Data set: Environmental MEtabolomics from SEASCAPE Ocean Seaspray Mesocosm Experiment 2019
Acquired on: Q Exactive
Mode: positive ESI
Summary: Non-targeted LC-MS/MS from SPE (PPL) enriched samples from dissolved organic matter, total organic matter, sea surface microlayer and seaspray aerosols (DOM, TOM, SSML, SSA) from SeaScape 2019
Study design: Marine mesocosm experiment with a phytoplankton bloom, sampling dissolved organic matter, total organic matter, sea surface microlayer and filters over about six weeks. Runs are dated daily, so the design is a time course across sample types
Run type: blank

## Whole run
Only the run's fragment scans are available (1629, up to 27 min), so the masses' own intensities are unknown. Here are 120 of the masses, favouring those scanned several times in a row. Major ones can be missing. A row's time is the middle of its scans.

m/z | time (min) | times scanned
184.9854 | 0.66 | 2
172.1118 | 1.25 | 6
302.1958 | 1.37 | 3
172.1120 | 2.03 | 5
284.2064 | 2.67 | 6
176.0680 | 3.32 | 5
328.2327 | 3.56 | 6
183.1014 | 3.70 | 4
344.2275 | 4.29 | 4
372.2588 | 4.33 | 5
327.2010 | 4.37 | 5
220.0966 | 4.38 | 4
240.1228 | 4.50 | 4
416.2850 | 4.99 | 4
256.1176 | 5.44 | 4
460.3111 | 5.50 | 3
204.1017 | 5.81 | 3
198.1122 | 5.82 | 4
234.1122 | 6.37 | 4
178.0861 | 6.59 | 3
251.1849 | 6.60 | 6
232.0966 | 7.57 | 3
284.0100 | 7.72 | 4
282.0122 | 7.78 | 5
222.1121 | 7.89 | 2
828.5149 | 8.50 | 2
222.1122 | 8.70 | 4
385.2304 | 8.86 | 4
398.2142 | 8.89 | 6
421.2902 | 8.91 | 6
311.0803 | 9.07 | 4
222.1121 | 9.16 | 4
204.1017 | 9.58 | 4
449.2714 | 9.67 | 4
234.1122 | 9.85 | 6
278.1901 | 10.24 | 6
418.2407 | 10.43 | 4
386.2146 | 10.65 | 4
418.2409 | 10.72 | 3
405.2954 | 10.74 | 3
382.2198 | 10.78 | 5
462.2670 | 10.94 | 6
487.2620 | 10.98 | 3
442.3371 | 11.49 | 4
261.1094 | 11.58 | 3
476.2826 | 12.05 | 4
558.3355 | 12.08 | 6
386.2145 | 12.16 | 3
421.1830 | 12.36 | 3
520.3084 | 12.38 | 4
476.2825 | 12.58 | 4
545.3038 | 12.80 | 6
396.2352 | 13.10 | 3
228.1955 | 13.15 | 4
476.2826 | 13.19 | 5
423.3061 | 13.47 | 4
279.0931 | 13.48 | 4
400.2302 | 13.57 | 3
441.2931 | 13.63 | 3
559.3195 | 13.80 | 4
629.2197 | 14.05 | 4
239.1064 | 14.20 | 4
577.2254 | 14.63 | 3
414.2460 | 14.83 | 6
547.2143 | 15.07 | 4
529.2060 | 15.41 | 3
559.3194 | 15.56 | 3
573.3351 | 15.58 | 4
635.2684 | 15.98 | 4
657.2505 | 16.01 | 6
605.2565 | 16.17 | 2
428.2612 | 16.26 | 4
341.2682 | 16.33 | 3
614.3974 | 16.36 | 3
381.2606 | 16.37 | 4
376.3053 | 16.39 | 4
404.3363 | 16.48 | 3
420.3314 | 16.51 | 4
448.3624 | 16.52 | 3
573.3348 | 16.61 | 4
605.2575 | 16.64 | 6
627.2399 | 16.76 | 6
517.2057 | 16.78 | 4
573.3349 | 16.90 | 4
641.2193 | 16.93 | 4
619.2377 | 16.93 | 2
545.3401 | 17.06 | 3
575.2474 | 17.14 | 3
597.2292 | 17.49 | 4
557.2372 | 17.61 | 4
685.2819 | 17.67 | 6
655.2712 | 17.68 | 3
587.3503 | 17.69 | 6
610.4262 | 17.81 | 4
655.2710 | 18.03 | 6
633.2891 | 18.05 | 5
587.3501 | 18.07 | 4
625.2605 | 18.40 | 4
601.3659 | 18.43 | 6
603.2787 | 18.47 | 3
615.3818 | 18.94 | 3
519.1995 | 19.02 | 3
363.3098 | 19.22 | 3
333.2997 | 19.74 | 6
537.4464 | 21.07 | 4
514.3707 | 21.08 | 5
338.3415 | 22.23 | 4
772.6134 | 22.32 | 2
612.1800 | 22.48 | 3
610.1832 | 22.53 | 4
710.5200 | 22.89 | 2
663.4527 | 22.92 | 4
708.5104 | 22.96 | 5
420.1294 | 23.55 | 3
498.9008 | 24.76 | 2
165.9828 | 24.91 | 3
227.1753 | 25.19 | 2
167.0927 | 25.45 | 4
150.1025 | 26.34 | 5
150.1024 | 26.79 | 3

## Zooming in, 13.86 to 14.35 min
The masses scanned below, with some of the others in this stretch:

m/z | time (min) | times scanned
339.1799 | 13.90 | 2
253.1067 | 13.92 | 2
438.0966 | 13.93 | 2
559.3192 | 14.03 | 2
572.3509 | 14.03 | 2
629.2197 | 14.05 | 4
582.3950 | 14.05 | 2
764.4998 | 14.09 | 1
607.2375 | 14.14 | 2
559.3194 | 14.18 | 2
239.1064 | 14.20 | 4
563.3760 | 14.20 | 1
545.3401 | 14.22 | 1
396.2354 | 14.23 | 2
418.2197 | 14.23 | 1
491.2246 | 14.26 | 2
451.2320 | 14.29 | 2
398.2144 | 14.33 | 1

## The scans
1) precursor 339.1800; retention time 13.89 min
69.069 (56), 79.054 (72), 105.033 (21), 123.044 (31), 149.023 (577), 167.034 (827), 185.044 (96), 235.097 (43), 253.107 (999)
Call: Assigned ions: 253.107 C13H17O5+, 167.034 C8H7O4+, 149.023 C8H5O3+. C18H27O6+; most likely C18H26O6 as [M+H]+. No structure assigned. Estimated probability 0.99. Class: Benzene and substituted derivatives.
Chance of each structure for C18H26O6 [M+H]+:
  bis(3-hydroxy-2,2-dimethylpropyl) benzene-1,4-dicarboxylate, CC(C)(CO)COC(=O)c1ccc(C(=O)OCC(C)(C)CO)cc1: 29%
  bis(5-hydroxypentyl) benzene-1,4-dicarboxylate, O=C(OCCCCCO)c1ccc(C(=O)OCCCCCO)cc1: 19%
  none of these: 52%

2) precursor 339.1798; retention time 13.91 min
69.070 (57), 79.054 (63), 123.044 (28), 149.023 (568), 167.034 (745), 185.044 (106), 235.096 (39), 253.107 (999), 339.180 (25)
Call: Fragments: 253.107 C13H17O5+, 185.044 C8H9O5+, 167.034 C8H7O4+, 149.023 C8H5O3+, 79.054 C6H7+, 69.070 C5H9+. Composition C18H27O6+; not identified further. Estimated probability 1.00.

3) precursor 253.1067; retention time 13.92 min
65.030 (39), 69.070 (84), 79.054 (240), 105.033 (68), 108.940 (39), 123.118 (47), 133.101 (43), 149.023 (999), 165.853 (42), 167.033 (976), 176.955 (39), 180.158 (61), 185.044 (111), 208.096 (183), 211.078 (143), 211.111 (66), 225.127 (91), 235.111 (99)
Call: C13H17O5+; most likely C13H16O5 as [M+H]+. No structure assigned. Estimated probability 0.98. Class: Benzene and substituted derivatives.
Chance of each structure for C13H16O5 [M+H]+:
  4-(5-hydroxypentoxycarbonyl)benzoic acid, O=C(O)c1ccc(C(=O)OCCCCCO)cc1: 18%
  none of these: 82%

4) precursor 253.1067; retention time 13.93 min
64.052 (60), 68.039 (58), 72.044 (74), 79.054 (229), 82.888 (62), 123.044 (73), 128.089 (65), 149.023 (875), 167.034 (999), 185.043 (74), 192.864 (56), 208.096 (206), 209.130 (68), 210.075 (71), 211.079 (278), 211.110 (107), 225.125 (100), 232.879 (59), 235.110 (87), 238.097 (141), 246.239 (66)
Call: By mass alone: 123.044 C7H7O2+, 79.054 C6H7+, 72.044 C3H6NO+. Tentative formulas, best first: C13H17O5+ 0.13. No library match.

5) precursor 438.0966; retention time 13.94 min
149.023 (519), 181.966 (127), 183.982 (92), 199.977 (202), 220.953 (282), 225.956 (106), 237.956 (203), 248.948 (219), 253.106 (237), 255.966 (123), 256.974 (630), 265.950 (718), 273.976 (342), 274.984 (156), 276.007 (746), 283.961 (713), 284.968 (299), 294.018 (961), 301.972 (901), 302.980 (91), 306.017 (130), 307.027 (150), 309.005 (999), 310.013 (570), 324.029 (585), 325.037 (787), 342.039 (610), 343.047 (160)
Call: Tentative formulas, best first: C18H20N3O8S+ 0.47. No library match.

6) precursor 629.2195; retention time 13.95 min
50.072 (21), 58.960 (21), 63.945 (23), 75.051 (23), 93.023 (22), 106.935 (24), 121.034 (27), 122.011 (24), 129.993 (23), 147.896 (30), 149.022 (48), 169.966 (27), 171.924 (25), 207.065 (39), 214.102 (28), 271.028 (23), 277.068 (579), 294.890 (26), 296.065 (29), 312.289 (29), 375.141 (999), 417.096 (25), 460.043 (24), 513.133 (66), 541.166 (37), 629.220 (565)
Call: C30H38NaO13+; most likely C30H38O13 as [M+Na]+. No structure assigned. Estimated probability 0.93.

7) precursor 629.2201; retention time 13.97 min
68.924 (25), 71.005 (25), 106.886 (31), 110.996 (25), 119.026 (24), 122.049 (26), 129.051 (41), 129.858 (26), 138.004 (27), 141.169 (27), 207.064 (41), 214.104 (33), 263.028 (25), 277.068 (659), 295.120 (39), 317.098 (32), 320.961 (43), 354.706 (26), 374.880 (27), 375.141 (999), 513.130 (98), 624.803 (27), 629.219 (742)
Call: C30H38NaO13+; most likely C30H38O13 as [M+Na]+. No structure assigned. A better scan would help confirm this. Estimated probability 0.91.

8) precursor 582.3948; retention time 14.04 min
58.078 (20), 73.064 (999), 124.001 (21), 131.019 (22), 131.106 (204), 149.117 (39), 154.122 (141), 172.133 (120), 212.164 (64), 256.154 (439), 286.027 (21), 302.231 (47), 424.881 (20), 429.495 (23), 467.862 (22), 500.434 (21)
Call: By mass alone: 172.133 C9H18NO2+, 154.122 C9H16NO+, 131.106 C7H15O2+, 73.064 C4H9O+. No formula scored well. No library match.

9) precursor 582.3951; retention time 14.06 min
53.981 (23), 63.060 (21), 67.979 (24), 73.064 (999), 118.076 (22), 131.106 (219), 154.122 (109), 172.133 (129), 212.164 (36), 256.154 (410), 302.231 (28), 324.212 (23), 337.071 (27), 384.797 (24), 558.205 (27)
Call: By mass alone: 172.133 C9H18NO2+, 154.122 C9H16NO+, 131.106 C7H15O2+, 73.064 C4H9O+. No formula scored well. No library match.

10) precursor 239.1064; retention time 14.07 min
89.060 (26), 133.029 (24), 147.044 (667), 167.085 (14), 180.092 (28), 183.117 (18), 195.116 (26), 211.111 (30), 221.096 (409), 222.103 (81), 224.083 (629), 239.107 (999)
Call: Composition C16H15O2+; not identified further. Estimated probability 1.00.

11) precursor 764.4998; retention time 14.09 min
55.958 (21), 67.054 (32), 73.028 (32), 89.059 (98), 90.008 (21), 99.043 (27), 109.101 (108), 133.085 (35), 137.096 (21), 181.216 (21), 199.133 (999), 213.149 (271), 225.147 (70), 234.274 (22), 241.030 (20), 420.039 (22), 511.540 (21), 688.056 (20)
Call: By mass alone: 109.101 C8H13+, 89.059 C4H9O2+. No formula scored well. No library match.

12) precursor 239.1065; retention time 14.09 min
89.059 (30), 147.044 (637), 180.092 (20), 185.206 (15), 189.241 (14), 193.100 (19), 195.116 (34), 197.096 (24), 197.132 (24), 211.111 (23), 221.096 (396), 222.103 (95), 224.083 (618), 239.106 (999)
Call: Assigned ions: 221.096 C16H13O+, 195.116 C15H15+, 147.044 C9H7O2+. C16H15O2+; most likely C16H14O2 as [M+H]+. No structure assigned. Estimated probability 0.94.

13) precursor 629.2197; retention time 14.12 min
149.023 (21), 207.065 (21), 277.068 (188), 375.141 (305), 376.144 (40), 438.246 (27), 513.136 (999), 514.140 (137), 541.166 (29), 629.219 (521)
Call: Peaks explained: 513.136 C24H26NaO11+, 375.141 C18H24NaO7+, 277.068 C12H14NaO6+. C30H38NaO13+; most likely C30H38O13 as [M+Na]+. No structure assigned. Estimated probability 0.98.

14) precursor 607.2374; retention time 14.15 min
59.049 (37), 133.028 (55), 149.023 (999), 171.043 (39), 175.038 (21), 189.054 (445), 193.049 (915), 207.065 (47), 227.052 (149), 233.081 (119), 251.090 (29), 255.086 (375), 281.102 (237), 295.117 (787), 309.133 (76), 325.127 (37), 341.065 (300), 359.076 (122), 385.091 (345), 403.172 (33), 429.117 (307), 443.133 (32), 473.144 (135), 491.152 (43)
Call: Best ion formula, uncertain: C28H40NaO13+. A better scan would help confirm this. Estimated probability 0.59.

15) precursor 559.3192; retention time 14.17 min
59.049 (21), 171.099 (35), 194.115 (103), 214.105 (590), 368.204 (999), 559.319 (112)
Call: No formula scored well. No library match.

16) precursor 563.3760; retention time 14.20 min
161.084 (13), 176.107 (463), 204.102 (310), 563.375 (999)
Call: Best ion formula, uncertain: C27H56NaO10+. Another ion of the same compound would help confirm this.

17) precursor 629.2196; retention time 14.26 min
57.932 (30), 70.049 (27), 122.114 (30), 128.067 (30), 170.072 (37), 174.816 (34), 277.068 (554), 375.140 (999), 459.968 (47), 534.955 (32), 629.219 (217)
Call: Assigned ions: 375.140 C18H24NaO7+, 277.068 C12H14NaO6+. Best ion formula, uncertain: C30H38NaO13+. Estimated probability 0.70.
Chance of each structure for C30H38O13 [M+Na]+:
  Bruceanol C, COC(=O)C12OCC34C(CC5C(C)=CC(=O)C(O)C5(C)C3C(O)C1O)OC(=O)C(OC(=O)C=C(C)C(C)(C)OC(C)=O)C24: 11%
  none of these: 89%

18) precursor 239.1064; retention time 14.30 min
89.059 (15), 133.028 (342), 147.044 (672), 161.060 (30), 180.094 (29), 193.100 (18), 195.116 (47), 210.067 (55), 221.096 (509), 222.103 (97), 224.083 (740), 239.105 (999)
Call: Composition C16H15O2+; not identified further. Estimated probability 1.00. Class: Benzofurans.

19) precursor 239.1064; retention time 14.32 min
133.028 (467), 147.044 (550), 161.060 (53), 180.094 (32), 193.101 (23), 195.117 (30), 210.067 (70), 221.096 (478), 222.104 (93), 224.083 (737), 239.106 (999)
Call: Peaks explained: 221.096 C16H13O+, 147.044 C9H7O2+. Composition C16H15O2+; not identified further. Estimated probability 1.00. Class: Benzofurans.

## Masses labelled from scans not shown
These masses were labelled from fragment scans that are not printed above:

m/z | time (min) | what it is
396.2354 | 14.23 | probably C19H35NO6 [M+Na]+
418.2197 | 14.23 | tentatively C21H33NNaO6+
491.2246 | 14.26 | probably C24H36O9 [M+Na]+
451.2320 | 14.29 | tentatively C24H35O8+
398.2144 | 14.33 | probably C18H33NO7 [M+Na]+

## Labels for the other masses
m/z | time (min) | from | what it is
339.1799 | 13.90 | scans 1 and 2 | probably C18H26O6 [M+H]+
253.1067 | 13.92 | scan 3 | probably C13H16O5 [M+H]+
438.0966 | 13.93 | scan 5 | unlabelled
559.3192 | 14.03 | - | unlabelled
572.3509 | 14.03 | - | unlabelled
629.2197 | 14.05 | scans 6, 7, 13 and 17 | probably C30H38O13 [M+Na]+
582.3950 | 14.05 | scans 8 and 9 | unlabelled
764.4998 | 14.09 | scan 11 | unlabelled
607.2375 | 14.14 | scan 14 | tentatively C28H40NaO13+
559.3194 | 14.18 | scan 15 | unlabelled
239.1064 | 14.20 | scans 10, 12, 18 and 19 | probably C16H14O2 [M+H]+
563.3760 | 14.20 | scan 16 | tentatively C27H56NaO10+
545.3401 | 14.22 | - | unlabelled